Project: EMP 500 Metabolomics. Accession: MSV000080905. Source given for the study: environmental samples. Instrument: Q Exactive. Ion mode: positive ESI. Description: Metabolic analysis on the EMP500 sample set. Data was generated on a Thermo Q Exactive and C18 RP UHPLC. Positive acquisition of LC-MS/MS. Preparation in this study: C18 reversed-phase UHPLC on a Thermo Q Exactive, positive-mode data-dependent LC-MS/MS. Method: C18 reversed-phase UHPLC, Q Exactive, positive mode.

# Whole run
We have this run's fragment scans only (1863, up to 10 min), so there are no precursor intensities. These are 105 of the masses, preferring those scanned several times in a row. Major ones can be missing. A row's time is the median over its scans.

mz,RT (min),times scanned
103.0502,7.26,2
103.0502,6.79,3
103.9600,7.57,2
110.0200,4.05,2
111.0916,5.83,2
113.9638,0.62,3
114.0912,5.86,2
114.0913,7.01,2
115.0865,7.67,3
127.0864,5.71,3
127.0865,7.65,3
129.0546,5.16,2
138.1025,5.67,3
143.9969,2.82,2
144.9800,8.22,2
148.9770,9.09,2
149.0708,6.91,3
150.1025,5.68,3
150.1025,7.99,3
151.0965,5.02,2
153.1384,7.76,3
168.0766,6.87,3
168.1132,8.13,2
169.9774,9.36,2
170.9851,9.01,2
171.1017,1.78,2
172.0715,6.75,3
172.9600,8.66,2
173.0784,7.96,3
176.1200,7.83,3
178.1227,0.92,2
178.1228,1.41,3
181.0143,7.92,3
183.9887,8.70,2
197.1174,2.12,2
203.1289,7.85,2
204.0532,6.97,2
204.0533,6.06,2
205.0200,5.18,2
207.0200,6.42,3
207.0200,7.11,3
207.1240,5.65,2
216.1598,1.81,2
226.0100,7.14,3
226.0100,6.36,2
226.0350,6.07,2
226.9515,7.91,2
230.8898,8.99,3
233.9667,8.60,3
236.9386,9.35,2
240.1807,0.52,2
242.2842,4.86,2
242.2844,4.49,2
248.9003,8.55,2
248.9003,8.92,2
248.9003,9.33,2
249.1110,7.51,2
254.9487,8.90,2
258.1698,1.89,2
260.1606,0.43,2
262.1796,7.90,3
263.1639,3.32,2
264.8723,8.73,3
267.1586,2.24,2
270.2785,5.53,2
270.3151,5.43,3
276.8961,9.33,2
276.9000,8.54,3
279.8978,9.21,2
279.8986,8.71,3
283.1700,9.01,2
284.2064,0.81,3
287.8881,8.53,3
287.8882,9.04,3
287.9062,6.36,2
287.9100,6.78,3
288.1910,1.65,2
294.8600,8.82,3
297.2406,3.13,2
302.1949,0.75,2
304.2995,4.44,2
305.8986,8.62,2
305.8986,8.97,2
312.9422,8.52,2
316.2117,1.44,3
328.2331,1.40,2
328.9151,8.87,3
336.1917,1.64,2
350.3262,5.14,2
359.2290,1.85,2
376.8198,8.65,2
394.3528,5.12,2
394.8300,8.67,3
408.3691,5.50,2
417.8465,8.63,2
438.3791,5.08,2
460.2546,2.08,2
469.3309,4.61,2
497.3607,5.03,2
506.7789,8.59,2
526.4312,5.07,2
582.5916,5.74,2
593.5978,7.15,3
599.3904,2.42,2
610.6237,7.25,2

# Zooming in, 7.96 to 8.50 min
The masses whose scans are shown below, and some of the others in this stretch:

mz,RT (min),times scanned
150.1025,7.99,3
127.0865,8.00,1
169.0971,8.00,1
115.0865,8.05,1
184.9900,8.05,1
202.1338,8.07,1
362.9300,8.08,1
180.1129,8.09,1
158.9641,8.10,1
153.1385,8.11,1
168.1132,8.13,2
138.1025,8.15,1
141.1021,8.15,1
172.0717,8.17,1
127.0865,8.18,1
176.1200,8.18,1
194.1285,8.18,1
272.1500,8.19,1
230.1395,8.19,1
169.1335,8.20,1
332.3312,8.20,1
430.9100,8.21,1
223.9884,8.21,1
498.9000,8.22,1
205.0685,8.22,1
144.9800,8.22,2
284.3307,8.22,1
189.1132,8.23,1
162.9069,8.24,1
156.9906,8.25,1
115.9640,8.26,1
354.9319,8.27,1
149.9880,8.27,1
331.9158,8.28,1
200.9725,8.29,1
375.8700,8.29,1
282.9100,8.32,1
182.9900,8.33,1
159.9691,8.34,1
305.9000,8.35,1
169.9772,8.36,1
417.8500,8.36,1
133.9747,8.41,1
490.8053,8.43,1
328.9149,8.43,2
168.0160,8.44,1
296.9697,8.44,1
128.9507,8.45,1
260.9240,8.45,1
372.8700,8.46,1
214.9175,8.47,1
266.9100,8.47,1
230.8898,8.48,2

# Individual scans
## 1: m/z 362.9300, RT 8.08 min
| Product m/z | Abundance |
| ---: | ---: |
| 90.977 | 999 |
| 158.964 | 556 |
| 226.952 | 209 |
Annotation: Reads as salt cluster ion. (p = 0.97)

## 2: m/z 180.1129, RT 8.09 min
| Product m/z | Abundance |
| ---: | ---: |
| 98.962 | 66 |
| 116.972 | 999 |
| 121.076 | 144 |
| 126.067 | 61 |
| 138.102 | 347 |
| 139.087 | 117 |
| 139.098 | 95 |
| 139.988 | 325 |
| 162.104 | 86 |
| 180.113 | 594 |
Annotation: Ion C9H14N3O+, likely [M+H]+ of C9H13N3O; structure open.

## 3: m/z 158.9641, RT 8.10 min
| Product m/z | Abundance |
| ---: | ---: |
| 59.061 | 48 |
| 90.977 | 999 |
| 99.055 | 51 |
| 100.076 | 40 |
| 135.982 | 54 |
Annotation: Reads as salt cluster ion. A better scan would help confirm this. (p = 0.78)

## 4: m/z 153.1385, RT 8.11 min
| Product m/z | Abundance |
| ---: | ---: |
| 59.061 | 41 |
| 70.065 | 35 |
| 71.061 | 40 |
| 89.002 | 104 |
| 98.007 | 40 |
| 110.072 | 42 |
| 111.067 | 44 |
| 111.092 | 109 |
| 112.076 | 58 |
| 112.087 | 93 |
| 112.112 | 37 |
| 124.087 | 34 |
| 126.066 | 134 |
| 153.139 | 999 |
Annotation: Tentative composition C9H17N2+.

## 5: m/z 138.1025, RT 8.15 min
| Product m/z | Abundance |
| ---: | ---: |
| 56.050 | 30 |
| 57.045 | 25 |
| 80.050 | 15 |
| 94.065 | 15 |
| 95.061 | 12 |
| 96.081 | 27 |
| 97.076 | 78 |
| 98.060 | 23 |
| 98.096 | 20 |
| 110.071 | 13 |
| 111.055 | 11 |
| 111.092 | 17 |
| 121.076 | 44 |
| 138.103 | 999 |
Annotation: Ion formula C7H12N3+; adduct and structure open. (p = 1.00).
Assigned peaks:
  56.050: C3H6N+ loss of C4H6N2
  57.045: C2H5N2+ loss of C5H7N
  80.050: C5H6N+ loss of C2H6N2
  94.065: C6H8N+ loss of CH4N2
  95.061: C5H7N2+ loss of C2H5N
  96.081: C6H10N+ loss of CH2N2
  97.076: C5H9N2+ loss of C2H3N
  98.096: C6H12N+ loss of CN2
  110.071: C5H8N3+ loss of C2H4
  111.092: C6H11N2+ loss of HCN
  121.076: C7H9N2+ loss of NH3
  138.103: C7H12N3+ precursor

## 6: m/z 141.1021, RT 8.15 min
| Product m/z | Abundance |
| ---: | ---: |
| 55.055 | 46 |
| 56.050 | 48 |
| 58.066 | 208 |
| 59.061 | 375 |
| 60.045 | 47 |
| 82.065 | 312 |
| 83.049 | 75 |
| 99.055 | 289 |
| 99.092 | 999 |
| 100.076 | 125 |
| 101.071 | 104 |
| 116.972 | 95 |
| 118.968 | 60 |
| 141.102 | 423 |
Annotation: Ion C7H13N2O+, likely [M+H]+ of C7H12N2O; structure open. (p = 0.83).
Assigned peaks:
  55.055: C4H7+ loss of C3H6N2O
  56.050: C3H6N+ loss of C4H7NO
  58.066: C3H8N+ loss of C4H5NO
  59.061: C2H7N2+ loss of C5H6O
  60.045: C2H6NO+ loss of C5H7N
  82.065: C5H8N+ loss of C2H5NO
  83.049: C5H7O+ loss of C2H6N2
  99.055: C4H7N2O+ loss of C3H6
  99.092: C5H11N2+ loss of C2H2O
  100.076: C5H10NO+ loss of C2H3N
  101.071: C4H9N2O+ loss of C3H4
  141.102: C7H13N2O+ precursor

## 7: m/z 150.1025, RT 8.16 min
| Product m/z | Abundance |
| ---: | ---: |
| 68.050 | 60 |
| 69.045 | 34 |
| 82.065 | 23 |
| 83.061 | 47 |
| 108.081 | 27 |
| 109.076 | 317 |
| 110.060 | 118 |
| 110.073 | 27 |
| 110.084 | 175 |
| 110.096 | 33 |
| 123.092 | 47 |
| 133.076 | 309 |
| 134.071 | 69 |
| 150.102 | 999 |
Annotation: Ion formula C8H12N3+; adduct and structure open. (p = 1.00).
Assigned peaks:
  68.050: C4H6N+ loss of C4H6N2
  69.045: C3H5N2+ loss of C5H7N
  82.065: C5H8N+ loss of C3H4N2
  83.061: C4H7N2+ loss of C4H5N
  108.081: C7H10N+ loss of CH2N2
  109.076: C6H9N2+ loss of C2H3N
  123.092: C7H11N2+ loss of HCN
  133.076: C8H9N2+ loss of NH3
  134.071: C7H8N3+ loss of CH4
  150.102: C8H12N3+ precursor

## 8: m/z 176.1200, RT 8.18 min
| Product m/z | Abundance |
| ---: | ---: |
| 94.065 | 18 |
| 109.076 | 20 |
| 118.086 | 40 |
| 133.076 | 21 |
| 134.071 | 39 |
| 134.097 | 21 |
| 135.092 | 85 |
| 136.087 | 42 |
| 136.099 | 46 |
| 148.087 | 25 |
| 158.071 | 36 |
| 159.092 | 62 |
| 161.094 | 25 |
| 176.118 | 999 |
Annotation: Ion formula C10H14N3+; adduct and structure open. (p = 0.92).
Assigned peaks:
  94.065: C6H8N+ loss of C4H6N2
  109.076: C6H9N2+ loss of C4H5N
  133.076: C8H9N2+ loss of C2H5N
  134.071: C7H8N3+ loss of C3H6
  134.097: C9H12N+ loss of CH2N2
  135.092: C8H11N2+ loss of C2H3N
  136.087: C7H10N3+ loss of C3H4
  136.099: C8H12N2+•
  148.087: C8H10N3+ loss of C2H4
  159.092: C10H11N2+ loss of NH3
  161.094: C9H11N3+•
  176.118: C10H14N3+ precursor

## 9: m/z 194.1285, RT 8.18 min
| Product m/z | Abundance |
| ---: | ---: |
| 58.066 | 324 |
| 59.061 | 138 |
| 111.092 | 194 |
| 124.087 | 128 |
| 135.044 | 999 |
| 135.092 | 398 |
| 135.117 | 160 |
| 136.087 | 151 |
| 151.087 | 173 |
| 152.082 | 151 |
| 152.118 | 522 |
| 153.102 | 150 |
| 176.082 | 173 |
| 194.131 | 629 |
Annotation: Ion C10H16N3O+, likely [M+H]+ of C10H15N3O; structure open. (p = 0.84).
Assigned peaks:
  58.066: C3H8N+
  59.061: C2H7N2+
  111.092: C6H11N2+ loss of C4H5NO
  124.087: C6H10N3+ loss of C4H6O
  135.092: C8H11N2+ loss of C2H5NO
  136.087: C7H10N3+ loss of C3H6O
  151.087: C8H11N2O+ loss of C2H5N
  152.082: C7H10N3O+ loss of C3H6
  152.118: C8H14N3+ loss of C2H2O
  153.102: C8H13N2O+ loss of C2H3N
  194.131: C10H16N3O+ precursor

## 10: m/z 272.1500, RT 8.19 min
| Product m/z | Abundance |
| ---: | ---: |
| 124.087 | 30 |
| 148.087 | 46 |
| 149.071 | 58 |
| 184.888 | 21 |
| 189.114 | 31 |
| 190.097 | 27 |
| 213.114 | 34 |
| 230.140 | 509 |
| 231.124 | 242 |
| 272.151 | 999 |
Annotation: Ion formula C14H18N5O+; adduct and structure open. This ion alone may not settle the call. (p = 0.94).
Assigned peaks:
  124.087: C6H10N3+
  148.087: C8H10N3+
  149.071: C8H9N2O+
  189.114: C10H13N4+ loss of C4H5NO
  190.097: C10H12N3O+ loss of C4H6N2
  213.114: C12H13N4+ loss of C2H5NO
  230.140: C12H16N5+ loss of C2H2O
  231.124: C12H15N4O+ loss of C2H3N
  272.151: C14H18N5O+ precursor

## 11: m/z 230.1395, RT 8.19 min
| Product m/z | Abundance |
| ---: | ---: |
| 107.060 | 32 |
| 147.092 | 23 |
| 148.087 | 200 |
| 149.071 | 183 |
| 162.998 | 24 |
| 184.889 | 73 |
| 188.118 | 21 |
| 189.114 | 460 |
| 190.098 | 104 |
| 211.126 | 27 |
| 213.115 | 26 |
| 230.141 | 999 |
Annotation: Ion formula C12H16N5+; adduct and structure open. (p = 0.94).
Assigned peaks:
  107.060: C6H7N2+
  147.092: C9H11N2+ loss of C3H5N3
  148.087: C8H10N3+ loss of C4H6N2
  188.118: C11H14N3+ loss of CH2N2
  189.114: C10H13N4+ loss of C2H3N
  230.141: C12H16N5+ precursor

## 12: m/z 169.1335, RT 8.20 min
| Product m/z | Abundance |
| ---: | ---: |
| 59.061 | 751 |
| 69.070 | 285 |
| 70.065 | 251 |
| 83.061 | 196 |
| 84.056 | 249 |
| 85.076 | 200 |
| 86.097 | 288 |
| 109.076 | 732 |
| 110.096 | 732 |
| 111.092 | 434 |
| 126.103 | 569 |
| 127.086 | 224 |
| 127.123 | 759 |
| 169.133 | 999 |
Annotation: Ion C9H17N2O+, likely [M+H]+ of C9H16N2O; structure open. (p = 0.82).
Assigned peaks:
  59.061: C2H7N2+
  69.070: C5H9+
  70.065: C4H8N+ loss of C5H9NO
  83.061: C4H7N2+ loss of C5H10O
  85.076: C4H9N2+ loss of C5H8O
  86.097: C5H12N+ loss of C4H5NO
  109.076: C6H9N2+ loss of C3H8O
  110.096: C7H12N+ loss of C2H5NO
  111.092: C6H11N2+ loss of C3H6O
  127.086: C6H11N2O+ loss of C3H6
  127.123: C7H15N2+ loss of C2H2O
  169.133: C9H17N2O+ precursor

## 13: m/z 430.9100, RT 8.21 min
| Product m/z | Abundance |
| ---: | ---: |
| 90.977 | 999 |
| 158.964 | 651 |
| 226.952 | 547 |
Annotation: Reads as salt cluster ion. (p = 0.80)

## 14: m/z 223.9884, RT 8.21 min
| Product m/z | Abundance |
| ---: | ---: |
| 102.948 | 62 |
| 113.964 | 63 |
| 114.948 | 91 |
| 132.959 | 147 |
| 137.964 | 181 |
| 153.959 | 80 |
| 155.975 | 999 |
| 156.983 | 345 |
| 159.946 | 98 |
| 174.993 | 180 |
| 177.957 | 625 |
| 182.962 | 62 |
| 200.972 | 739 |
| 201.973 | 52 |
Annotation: Reads as inorganic or metal-containing ion. (p = 0.80)

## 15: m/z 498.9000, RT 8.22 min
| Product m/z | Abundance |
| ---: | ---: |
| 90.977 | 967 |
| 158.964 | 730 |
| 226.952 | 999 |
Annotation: Reads as salt cluster ion. (p = 0.96)

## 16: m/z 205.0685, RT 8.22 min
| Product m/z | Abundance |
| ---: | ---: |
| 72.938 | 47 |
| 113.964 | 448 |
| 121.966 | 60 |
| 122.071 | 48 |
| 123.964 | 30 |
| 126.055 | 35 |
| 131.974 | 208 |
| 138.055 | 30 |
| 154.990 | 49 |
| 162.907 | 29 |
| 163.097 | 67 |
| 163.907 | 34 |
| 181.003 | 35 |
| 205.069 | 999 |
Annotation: Fragments with one fitting formula: 138.055 C7H8NO2+. No formula scored well. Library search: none.

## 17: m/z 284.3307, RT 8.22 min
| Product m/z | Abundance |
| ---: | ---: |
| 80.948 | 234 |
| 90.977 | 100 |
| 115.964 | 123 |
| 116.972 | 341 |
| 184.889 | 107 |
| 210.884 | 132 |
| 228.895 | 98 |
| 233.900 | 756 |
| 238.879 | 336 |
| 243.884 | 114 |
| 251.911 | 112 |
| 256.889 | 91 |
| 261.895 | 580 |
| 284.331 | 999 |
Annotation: Reads as inorganic or metal-containing ion. (p = 0.80)

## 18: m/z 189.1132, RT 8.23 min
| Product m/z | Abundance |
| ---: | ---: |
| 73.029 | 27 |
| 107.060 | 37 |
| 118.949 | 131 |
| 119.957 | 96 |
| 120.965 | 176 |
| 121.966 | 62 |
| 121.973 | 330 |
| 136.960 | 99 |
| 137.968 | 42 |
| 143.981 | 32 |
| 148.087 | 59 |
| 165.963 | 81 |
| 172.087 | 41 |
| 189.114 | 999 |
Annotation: Ion formula C10H13N4+; adduct and structure open. A better scan would help confirm this.

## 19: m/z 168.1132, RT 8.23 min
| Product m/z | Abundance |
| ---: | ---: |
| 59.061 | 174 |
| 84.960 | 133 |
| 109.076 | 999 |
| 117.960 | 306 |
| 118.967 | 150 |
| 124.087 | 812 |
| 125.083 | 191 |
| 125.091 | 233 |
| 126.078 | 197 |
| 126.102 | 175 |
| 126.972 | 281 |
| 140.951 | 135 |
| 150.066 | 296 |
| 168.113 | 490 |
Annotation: Ion C8H14N3O+, likely [M+H]+ of C8H13N3O; structure open. (p = 0.78).
Assigned peaks:
  59.061: C2H7N2+
  109.076: C6H9N2+ loss of C2H5NO
  124.087: C6H10N3+ loss of C2H4O
  126.102: C6H12N3+ loss of C2H2O
  168.113: C8H14N3O+ precursor
Candidates for C8H13N3O [M+H]+, with the chance of each:
  CC(=O)N(C)CCc1c[nH]cn1 (in silico): 0.15
  something else: 0.85

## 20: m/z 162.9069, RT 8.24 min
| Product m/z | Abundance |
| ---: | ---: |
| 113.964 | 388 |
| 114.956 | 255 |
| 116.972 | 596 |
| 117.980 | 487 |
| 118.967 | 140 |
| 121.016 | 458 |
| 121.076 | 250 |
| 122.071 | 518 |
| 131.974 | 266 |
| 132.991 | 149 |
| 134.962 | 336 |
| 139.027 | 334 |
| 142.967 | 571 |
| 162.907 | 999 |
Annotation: Reads as inorganic or metal-containing ion. (p = 0.80)

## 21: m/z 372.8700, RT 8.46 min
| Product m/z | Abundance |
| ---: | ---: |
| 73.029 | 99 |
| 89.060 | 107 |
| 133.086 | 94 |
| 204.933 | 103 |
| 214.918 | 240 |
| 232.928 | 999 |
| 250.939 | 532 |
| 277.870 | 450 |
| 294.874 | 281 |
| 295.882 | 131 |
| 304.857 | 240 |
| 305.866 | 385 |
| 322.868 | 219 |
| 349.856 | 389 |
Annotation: Reads as inorganic or metal-containing ion. (p = 0.80)

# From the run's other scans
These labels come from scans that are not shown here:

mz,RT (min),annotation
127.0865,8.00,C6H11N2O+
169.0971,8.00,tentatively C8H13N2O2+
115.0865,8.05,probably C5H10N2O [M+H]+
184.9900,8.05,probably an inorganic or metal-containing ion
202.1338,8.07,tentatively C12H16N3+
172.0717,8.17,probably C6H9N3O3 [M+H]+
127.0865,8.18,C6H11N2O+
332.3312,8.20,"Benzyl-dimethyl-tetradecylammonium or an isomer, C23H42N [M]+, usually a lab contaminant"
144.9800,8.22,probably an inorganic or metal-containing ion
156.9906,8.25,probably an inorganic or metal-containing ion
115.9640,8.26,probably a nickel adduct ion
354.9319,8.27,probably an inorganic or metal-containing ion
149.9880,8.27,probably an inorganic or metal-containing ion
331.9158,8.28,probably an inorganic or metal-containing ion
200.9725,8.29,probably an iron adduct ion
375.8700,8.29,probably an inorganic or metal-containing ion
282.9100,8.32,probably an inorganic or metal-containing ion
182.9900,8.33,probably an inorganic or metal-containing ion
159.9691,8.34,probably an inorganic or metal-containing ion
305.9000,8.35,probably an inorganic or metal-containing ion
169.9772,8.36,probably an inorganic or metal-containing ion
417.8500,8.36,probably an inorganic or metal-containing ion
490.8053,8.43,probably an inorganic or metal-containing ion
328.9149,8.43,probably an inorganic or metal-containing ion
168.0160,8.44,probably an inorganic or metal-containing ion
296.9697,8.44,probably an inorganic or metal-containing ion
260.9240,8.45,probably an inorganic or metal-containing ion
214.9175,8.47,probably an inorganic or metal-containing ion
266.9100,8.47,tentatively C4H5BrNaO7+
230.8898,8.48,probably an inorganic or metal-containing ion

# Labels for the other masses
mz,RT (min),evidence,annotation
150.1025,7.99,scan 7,C8H12N3+
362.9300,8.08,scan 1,probably a salt cluster ion
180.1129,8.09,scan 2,probably C9H13N3O [M+H]+
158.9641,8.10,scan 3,probably a salt cluster ion
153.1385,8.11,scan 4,tentatively C9H17N2+
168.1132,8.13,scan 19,probably C8H13N3O [M+H]+
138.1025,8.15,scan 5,C7H12N3+
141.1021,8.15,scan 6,probably C7H12N2O [M+H]+
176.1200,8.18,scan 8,C10H14N3+
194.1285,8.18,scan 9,probably C10H15N3O [M+H]+
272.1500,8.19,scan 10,probably C14H18N5O+
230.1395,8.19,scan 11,C12H16N5+
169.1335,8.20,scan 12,probably C9H16N2O [M+H]+
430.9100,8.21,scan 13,probably a salt cluster ion
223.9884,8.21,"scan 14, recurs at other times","probably an inorganic or metal-containing ion (perhaps background, or a peak's tail)"
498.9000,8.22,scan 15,probably a salt cluster ion
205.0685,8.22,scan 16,unknown
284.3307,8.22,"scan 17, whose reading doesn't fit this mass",unknown
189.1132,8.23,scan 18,probably C10H13N4+
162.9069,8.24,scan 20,probably an inorganic or metal-containing ion
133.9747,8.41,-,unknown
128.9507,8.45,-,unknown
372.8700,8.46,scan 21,probably an inorganic or metal-containing ion